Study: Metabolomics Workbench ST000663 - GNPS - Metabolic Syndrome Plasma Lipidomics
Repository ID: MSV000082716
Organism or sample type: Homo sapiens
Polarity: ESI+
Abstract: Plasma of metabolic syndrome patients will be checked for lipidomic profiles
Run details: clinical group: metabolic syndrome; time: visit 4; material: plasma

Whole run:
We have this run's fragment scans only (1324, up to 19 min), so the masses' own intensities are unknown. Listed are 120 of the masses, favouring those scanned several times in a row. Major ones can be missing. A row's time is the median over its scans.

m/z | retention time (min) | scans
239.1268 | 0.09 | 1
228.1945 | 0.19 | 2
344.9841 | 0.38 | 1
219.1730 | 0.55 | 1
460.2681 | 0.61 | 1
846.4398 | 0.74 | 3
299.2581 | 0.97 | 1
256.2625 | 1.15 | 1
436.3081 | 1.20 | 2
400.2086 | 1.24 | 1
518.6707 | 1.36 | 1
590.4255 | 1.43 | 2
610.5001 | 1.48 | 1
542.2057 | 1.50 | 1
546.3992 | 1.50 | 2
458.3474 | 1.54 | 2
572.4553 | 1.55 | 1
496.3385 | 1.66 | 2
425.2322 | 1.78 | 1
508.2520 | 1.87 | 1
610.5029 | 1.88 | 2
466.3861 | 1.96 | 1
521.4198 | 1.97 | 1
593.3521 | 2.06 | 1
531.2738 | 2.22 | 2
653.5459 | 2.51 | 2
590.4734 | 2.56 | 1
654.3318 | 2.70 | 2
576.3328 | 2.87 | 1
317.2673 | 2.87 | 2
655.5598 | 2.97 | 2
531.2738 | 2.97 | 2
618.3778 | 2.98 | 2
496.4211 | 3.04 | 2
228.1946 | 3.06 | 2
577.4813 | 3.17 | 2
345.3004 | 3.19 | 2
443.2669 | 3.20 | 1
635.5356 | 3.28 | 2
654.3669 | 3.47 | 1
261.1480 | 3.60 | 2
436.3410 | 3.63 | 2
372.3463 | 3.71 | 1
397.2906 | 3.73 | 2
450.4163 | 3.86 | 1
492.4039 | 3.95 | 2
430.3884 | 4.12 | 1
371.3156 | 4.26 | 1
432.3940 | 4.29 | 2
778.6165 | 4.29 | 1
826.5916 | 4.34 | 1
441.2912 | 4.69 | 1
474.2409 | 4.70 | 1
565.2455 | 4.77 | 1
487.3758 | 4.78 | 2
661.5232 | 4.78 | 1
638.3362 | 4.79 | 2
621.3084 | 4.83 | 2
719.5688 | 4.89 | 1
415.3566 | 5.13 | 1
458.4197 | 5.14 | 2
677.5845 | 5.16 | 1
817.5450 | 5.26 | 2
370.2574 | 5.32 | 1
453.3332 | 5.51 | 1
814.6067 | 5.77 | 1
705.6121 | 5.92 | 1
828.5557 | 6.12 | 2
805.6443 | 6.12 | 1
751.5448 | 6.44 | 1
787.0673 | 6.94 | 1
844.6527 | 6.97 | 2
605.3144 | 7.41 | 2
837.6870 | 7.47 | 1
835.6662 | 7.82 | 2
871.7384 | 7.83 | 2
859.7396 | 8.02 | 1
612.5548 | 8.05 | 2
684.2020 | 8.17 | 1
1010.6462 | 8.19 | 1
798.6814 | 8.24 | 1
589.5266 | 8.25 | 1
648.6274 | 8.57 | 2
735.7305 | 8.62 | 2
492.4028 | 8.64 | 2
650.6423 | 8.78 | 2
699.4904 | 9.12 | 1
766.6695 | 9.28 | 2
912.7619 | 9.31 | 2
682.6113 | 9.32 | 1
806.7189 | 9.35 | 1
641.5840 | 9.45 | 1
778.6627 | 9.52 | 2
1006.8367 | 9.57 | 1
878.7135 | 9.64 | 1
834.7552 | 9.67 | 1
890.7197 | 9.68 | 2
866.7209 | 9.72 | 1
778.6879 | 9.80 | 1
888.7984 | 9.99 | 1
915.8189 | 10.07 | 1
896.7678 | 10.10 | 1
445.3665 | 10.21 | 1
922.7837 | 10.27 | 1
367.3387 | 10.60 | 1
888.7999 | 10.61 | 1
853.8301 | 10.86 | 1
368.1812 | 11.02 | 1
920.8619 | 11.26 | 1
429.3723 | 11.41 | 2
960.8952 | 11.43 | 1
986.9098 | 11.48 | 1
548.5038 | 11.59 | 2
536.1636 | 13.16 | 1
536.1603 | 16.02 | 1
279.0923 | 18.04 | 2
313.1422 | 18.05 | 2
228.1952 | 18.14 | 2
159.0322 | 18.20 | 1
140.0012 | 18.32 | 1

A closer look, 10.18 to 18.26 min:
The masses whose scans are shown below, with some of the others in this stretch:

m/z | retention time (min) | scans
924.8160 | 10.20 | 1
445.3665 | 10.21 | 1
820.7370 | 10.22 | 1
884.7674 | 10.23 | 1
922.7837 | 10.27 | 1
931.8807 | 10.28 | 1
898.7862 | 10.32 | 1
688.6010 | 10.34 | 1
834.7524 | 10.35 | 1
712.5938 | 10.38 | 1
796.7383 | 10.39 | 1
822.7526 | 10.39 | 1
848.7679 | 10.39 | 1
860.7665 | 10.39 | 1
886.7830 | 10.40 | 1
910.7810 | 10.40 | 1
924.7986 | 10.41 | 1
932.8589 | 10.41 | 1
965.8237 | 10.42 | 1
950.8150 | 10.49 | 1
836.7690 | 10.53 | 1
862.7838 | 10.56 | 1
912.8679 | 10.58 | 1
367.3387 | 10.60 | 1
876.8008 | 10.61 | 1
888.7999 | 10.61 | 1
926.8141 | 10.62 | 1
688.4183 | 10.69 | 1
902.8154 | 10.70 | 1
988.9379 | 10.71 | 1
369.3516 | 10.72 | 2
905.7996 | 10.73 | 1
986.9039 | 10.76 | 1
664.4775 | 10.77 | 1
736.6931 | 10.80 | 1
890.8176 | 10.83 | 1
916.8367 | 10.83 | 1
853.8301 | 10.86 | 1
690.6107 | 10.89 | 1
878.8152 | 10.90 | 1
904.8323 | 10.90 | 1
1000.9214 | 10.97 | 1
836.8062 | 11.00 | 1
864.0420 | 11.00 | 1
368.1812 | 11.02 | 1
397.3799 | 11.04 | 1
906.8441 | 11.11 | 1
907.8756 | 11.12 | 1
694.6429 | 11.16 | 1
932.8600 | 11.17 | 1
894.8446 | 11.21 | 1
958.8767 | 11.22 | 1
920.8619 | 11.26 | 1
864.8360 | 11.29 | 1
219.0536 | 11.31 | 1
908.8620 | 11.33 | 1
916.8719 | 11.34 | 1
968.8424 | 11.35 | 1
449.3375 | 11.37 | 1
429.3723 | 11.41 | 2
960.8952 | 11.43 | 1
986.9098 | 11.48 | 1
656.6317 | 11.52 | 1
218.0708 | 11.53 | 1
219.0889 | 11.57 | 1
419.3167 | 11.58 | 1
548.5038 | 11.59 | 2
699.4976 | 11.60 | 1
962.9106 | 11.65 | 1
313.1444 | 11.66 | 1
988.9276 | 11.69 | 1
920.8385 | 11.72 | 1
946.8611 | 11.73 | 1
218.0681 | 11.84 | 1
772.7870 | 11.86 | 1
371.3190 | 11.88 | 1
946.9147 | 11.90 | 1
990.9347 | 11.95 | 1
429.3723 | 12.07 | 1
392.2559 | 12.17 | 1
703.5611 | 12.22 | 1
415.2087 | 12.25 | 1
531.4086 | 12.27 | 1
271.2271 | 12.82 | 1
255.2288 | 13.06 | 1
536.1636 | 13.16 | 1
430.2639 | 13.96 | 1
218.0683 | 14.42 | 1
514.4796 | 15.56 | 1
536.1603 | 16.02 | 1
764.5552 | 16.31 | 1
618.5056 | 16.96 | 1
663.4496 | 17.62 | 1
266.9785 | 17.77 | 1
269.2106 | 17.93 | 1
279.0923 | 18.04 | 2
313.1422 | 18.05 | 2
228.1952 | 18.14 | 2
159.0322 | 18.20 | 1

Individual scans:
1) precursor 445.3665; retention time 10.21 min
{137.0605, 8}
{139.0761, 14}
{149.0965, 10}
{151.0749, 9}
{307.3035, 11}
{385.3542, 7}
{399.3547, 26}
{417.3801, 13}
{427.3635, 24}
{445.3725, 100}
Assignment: Formula: undetermined. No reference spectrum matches.

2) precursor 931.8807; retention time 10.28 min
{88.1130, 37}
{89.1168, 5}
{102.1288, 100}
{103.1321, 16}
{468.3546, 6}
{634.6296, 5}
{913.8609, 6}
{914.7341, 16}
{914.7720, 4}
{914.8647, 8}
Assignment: By mass alone: 102.1288 C6H16N+, 88.1130 C5H14N+. Formula: undetermined. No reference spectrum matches.

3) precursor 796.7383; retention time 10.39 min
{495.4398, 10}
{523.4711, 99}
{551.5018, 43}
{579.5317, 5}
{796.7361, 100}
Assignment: Level 3: TG 46:0 | C49H94O6 | [M+NH4]+.

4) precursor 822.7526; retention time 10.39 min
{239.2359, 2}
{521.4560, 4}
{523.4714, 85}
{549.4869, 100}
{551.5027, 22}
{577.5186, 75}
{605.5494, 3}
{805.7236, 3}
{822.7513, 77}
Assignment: Lipid: TG 48:1 (C51H96O6, [M+NH4]+). Only the total of carbons and double bonds is known.

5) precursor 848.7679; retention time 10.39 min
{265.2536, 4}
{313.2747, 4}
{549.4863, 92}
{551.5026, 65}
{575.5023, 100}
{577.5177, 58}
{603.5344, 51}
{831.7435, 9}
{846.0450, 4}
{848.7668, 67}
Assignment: [M+NH4]+ of TG 50:2, C53H98O6 (rule-based lipid annotation).

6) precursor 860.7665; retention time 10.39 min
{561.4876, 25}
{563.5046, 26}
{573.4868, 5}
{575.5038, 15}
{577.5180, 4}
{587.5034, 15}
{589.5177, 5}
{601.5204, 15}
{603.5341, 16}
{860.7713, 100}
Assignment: [M+NH4]+ of TG 51:3, C54H98O6 (rule-based lipid annotation).

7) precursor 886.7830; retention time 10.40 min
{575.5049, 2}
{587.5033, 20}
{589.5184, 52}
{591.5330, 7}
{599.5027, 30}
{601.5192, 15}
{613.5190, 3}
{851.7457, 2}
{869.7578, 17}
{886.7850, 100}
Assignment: Level 3: TG 53:4 | C56H100O6 | [M+NH4]+.

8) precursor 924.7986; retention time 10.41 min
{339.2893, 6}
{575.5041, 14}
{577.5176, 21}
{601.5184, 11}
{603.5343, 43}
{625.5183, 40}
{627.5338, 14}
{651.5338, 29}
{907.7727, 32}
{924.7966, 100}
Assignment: Level 3: TG 56:6 | C59H102O6 | [M+NH4]+.

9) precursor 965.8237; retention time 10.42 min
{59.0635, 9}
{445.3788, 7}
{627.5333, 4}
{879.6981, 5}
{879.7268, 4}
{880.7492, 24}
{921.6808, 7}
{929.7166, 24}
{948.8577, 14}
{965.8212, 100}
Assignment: Ion formula C61H109N2O6+; adduct and structure open. Another ion of the same compound would help confirm this.

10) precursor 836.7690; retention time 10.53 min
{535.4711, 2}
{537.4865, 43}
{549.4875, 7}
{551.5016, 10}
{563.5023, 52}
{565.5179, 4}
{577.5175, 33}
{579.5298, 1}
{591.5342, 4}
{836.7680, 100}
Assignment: triacylglycerol; TG 49:1; C52H98O6; [M+NH4]+. Only the total of carbons and double bonds is known.

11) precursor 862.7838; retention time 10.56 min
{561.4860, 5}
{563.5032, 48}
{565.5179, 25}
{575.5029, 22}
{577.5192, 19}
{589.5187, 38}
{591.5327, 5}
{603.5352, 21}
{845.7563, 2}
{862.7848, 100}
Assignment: Lipid: TG 51:2 (C54H100O6, [M+NH4]+).

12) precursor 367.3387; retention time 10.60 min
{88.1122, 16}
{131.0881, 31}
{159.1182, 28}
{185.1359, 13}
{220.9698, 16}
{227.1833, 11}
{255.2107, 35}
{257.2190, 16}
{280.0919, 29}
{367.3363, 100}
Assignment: By mass alone: 88.1122 C5H14N+. Formula: undetermined. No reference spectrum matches.

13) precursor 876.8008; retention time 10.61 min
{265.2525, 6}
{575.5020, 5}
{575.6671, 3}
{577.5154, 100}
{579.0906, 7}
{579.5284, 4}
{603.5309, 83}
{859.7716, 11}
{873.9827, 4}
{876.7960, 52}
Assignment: Level 3: TG 52:2 | C55H102O6 | [M+NH4]+. Only the total of carbons and double bonds is known.

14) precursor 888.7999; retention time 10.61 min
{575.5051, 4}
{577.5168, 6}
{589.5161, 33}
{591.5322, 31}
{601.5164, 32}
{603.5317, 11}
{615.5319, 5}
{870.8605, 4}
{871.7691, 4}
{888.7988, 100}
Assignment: Level 3: TG 53:3 | C56H102O6 | [M+NH4]+.

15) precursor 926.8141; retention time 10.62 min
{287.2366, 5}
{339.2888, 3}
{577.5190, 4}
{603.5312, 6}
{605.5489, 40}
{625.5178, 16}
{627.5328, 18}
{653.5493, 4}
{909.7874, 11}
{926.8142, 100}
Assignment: triacylglycerol; TG 56:5; C59H104O6; [M+NH4]+. Sum composition; the individual chains are not resolved.

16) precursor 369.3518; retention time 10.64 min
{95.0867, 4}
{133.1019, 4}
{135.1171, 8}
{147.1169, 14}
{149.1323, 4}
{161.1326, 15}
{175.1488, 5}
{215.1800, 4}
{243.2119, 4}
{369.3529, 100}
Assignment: Ion formula C27H45+; adduct and structure open. Likely class: Steroids and steroid derivatives.

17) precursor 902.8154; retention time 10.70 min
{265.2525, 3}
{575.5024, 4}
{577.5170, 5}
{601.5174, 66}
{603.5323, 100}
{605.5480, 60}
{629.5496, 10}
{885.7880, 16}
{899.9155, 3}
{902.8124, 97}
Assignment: [M+NH4]+ of TG 54:3, C57H104O6 (rule-based lipid annotation).

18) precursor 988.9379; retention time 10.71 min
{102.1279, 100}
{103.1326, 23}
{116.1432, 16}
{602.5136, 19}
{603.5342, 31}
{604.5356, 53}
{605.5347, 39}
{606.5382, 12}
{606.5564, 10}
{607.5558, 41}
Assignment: By mass alone: 116.1432 C7H18N+, 102.1279 C6H16N+. Formula: undetermined. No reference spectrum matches.

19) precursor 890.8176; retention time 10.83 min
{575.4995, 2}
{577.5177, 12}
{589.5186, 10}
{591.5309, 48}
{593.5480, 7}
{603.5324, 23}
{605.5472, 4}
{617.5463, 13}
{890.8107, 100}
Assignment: triacylglycerol; TG 53:2; C56H104O6; [M+NH4]+.

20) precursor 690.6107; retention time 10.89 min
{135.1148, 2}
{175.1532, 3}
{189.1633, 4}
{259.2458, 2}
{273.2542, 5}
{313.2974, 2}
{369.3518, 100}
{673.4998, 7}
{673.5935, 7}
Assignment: Best ion formula, uncertain: C45H81NNaO2+. Another ion of the same compound would help confirm this.

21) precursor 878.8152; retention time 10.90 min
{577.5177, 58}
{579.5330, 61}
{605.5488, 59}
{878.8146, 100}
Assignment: Lipid: TG 52:1 (C55H104O6, [M+NH4]+). Only the total of carbons and double bonds is known.

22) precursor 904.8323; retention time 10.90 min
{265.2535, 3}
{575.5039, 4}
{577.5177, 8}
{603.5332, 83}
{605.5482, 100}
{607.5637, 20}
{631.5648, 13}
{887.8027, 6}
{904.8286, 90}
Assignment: Lipid: TG 54:2 (C57H106O6, [M+NH4]+).

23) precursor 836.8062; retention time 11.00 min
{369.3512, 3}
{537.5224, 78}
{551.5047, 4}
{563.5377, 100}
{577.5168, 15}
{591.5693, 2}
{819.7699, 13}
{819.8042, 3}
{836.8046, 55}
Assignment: Best ion formula, uncertain: C53H106NO5+.

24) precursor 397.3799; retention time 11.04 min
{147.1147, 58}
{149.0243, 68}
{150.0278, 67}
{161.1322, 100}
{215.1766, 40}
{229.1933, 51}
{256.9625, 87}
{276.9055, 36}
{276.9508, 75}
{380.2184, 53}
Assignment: By mass alone: 161.1322 C12H17+. Formula: undetermined. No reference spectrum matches.

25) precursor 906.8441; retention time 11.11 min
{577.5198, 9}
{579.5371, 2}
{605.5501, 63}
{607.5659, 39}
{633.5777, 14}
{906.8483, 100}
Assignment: [M+NH4]+ of TG 54:1, C57H108O6 (rule-based lipid annotation). Only the total of carbons and double bonds is known.

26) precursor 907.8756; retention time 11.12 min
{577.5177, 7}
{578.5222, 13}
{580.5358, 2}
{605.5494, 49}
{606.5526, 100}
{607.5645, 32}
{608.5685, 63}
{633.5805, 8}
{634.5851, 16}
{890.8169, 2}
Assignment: Best ion formula, uncertain: C57H115N2O5+. Another ion of the same compound would help confirm this.

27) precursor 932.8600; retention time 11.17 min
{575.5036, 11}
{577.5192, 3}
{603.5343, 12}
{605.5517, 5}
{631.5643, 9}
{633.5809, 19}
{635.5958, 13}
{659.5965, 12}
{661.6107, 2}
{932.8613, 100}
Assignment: [M+NH4]+ of TG 56:2, C59H110O6 (rule-based lipid annotation).

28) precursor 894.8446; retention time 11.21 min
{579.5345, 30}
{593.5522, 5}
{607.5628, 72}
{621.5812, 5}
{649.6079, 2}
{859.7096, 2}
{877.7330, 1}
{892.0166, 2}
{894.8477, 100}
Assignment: [M+NH4]+ of TG 53:0, C56H108O6 (rule-based lipid annotation). Sum composition; the individual chains are not resolved.

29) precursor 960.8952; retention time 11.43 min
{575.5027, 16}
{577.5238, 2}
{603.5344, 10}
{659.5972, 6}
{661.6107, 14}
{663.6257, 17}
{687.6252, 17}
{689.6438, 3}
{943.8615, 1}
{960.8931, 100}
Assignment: triacylglycerol; TG 58:2; C61H114O6; [M+NH4]+. Only the total of carbons and double bonds is known.

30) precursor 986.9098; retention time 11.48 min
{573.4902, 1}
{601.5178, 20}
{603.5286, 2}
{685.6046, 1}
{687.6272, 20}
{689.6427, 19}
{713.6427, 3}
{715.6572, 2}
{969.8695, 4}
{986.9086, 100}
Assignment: [M+NH4]+ of TG 60:3, C63H116O6 (rule-based lipid annotation).

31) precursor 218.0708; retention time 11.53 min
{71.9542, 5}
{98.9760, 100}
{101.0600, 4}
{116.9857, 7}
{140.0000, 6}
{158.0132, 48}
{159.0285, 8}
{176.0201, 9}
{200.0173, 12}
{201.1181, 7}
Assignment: Likely calcium adduct ion: CaC7H16NO4+.

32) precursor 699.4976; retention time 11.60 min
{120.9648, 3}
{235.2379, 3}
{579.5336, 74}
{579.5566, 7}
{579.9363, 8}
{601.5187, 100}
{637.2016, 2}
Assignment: Best ion formula, uncertain: C37H73NaO8P+. Likely class: Glycerophospholipids. This scan alone may not settle the call.

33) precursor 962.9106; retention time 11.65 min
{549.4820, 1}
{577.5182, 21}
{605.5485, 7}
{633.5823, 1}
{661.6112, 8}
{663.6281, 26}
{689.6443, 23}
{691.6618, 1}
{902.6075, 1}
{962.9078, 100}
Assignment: Level 3: TG 58:1 | C61H116O6 | [M+NH4]+. Sum composition; the individual chains are not resolved.

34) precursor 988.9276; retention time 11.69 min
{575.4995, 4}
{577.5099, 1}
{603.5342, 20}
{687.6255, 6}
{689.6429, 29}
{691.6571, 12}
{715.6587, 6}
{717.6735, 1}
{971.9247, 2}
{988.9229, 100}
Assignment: Lipid: TG 60:2 (C63H118O6, [M+NH4]+). Only the total of carbons and double bonds is known.

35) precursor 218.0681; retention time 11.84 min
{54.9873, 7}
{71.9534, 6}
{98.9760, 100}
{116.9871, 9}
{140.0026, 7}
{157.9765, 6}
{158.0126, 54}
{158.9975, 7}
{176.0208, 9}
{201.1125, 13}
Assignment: Likely calcium adduct ion: CaC5H17NO4Na+.

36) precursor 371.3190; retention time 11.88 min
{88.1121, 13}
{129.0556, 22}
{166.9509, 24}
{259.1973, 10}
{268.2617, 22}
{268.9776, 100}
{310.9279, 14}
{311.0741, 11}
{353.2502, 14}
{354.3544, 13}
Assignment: By mass alone: 129.0556 C6H9O3+, 88.1121 C5H14N+. Formula: undetermined. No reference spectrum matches.

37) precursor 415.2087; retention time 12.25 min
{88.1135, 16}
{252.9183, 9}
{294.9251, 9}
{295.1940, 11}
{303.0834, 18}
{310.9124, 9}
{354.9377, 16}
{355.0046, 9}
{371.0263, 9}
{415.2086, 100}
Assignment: Best ion formula, uncertain: C22H32NaO6+.

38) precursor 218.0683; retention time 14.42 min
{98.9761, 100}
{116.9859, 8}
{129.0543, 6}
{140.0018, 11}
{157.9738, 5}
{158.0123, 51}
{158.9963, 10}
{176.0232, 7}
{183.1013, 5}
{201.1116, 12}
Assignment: Likely calcium adduct ion: CaC5H17NO4Na+.

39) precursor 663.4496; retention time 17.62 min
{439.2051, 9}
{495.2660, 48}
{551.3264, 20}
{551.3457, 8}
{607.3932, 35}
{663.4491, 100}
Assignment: [M+H]+ of C42H63O4P: Tris(2,4-di-tert-butylphenyl)phosphate, CC(C)(C)c1ccc(OP(=O)(Oc2ccc(C(C)(C)C)cc2C(C)(C)C)Oc2ccc(C(C)(C)C)cc2C(C)(C)C)c(C(C)(C)C)c1, or an isomer much like it. Likely class: Organic phosphoric acids and derivatives.
Candidates for C42H63O4P [M+H]+, with the chance of each: Tris(2,4-di-tert-butylphenyl)phosphate, CC(C)(C)c1ccc(OP(=O)(Oc2ccc(C(C)(C)C)cc2C(C)(C)C)Oc2ccc(C(C)(C)C)cc2C(C)(C)C)c(C(C)(C)C)c1: 0.47 | something else: 0.53

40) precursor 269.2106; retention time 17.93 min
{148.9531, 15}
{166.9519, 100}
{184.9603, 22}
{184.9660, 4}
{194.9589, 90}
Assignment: Best ion formula, uncertain: C16H29O3+.

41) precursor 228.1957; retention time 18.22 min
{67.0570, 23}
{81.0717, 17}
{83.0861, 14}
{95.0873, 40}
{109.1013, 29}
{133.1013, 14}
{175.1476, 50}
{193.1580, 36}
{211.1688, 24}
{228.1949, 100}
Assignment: Ion formula C13H26NO2+; adduct and structure open. Likely class: Fatty Acyls.

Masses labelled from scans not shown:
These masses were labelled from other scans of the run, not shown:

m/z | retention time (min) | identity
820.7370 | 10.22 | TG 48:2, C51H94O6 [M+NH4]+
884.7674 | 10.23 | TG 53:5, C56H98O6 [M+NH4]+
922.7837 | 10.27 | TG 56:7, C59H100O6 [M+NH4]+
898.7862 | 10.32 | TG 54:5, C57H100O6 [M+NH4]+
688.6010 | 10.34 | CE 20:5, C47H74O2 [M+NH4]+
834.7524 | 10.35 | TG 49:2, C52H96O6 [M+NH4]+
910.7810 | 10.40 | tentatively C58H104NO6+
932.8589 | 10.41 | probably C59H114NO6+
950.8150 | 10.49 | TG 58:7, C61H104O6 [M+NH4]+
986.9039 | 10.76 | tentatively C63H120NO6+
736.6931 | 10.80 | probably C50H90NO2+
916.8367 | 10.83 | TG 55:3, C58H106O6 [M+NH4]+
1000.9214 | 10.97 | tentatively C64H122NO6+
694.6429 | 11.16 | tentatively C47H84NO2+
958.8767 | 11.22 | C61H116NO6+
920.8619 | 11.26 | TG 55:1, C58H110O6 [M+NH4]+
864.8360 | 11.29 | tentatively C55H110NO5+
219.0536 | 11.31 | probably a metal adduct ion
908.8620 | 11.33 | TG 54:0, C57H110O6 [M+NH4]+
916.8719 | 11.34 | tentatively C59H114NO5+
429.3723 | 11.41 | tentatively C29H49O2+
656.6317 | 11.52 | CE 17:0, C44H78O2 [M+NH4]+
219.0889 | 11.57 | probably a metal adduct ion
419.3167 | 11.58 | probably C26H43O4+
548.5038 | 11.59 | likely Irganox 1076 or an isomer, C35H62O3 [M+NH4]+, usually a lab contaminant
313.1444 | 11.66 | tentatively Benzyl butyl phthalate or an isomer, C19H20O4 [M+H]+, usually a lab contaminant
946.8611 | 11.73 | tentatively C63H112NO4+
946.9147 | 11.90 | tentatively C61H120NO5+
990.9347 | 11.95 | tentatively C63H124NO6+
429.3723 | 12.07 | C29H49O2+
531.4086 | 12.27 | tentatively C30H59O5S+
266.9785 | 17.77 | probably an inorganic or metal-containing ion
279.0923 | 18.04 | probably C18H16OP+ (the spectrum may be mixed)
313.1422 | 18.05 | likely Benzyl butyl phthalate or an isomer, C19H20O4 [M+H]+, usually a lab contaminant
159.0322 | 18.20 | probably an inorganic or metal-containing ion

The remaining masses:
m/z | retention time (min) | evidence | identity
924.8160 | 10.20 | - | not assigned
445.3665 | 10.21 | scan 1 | not assigned
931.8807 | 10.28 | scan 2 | not assigned
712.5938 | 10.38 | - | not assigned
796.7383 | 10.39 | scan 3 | TG 46:0, C49H94O6 [M+NH4]+
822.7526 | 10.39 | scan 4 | TG 48:1, C51H96O6 [M+NH4]+
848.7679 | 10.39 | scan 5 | TG 50:2, C53H98O6 [M+NH4]+
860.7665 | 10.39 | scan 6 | TG 51:3, C54H98O6 [M+NH4]+
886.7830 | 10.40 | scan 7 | TG 53:4, C56H100O6 [M+NH4]+
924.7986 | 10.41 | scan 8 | TG 56:6, C59H102O6 [M+NH4]+
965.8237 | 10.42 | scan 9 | probably C61H109N2O6+
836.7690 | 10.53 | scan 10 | TG 49:1, C52H98O6 [M+NH4]+
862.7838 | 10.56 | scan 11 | TG 51:2, C54H100O6 [M+NH4]+
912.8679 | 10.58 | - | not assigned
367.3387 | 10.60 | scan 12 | not assigned
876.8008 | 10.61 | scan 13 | TG 52:2, C55H102O6 [M+NH4]+
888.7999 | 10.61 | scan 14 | TG 53:3, C56H102O6 [M+NH4]+
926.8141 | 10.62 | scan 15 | TG 56:5, C59H104O6 [M+NH4]+
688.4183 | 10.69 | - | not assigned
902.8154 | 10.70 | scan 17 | TG 54:3, C57H104O6 [M+NH4]+
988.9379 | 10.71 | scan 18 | not assigned
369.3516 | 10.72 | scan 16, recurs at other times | C27H45+ (perhaps background, or a peak's tail)
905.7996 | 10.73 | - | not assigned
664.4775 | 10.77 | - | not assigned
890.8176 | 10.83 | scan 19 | TG 53:2, C56H104O6 [M+NH4]+
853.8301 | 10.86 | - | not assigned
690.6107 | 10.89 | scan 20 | tentatively C45H81NNaO2+
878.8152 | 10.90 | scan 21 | TG 52:1, C55H104O6 [M+NH4]+
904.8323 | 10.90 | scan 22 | TG 54:2, C57H106O6 [M+NH4]+
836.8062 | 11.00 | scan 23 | tentatively C53H106NO5+
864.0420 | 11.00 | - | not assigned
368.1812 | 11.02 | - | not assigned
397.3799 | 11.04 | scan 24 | not assigned
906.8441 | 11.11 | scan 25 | TG 54:1, C57H108O6 [M+NH4]+
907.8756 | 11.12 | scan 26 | tentatively C57H115N2O5+
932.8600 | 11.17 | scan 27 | TG 56:2, C59H110O6 [M+NH4]+
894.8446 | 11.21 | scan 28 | TG 53:0, C56H108O6 [M+NH4]+
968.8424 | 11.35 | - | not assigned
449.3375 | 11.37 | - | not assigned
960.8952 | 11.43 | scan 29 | TG 58:2, C61H114O6 [M+NH4]+
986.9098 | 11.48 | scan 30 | TG 60:3, C63H116O6 [M+NH4]+
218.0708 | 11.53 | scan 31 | probably a calcium adduct ion
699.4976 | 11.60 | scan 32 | tentatively C37H73NaO8P+
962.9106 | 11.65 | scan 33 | TG 58:1, C61H116O6 [M+NH4]+
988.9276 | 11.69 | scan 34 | TG 60:2, C63H118O6 [M+NH4]+
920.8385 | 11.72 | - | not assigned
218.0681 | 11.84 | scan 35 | probably a calcium adduct ion
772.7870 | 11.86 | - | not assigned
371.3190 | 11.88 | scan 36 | not assigned
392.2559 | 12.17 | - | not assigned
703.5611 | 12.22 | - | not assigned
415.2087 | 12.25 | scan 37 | tentatively C22H32NaO6+
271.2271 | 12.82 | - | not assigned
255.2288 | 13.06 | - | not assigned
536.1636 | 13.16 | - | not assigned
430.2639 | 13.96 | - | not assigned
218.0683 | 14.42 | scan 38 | probably a calcium adduct ion
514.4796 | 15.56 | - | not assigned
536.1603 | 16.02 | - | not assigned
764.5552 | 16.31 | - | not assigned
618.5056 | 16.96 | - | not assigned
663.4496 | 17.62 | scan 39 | Tris(2,4-di-tert-butylphenyl)phosphate or an isomer, C42H63O4P [M+H]+, usually a lab contaminant
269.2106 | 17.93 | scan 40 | tentatively C16H29O3+
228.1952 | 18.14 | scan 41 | C13H26NO2+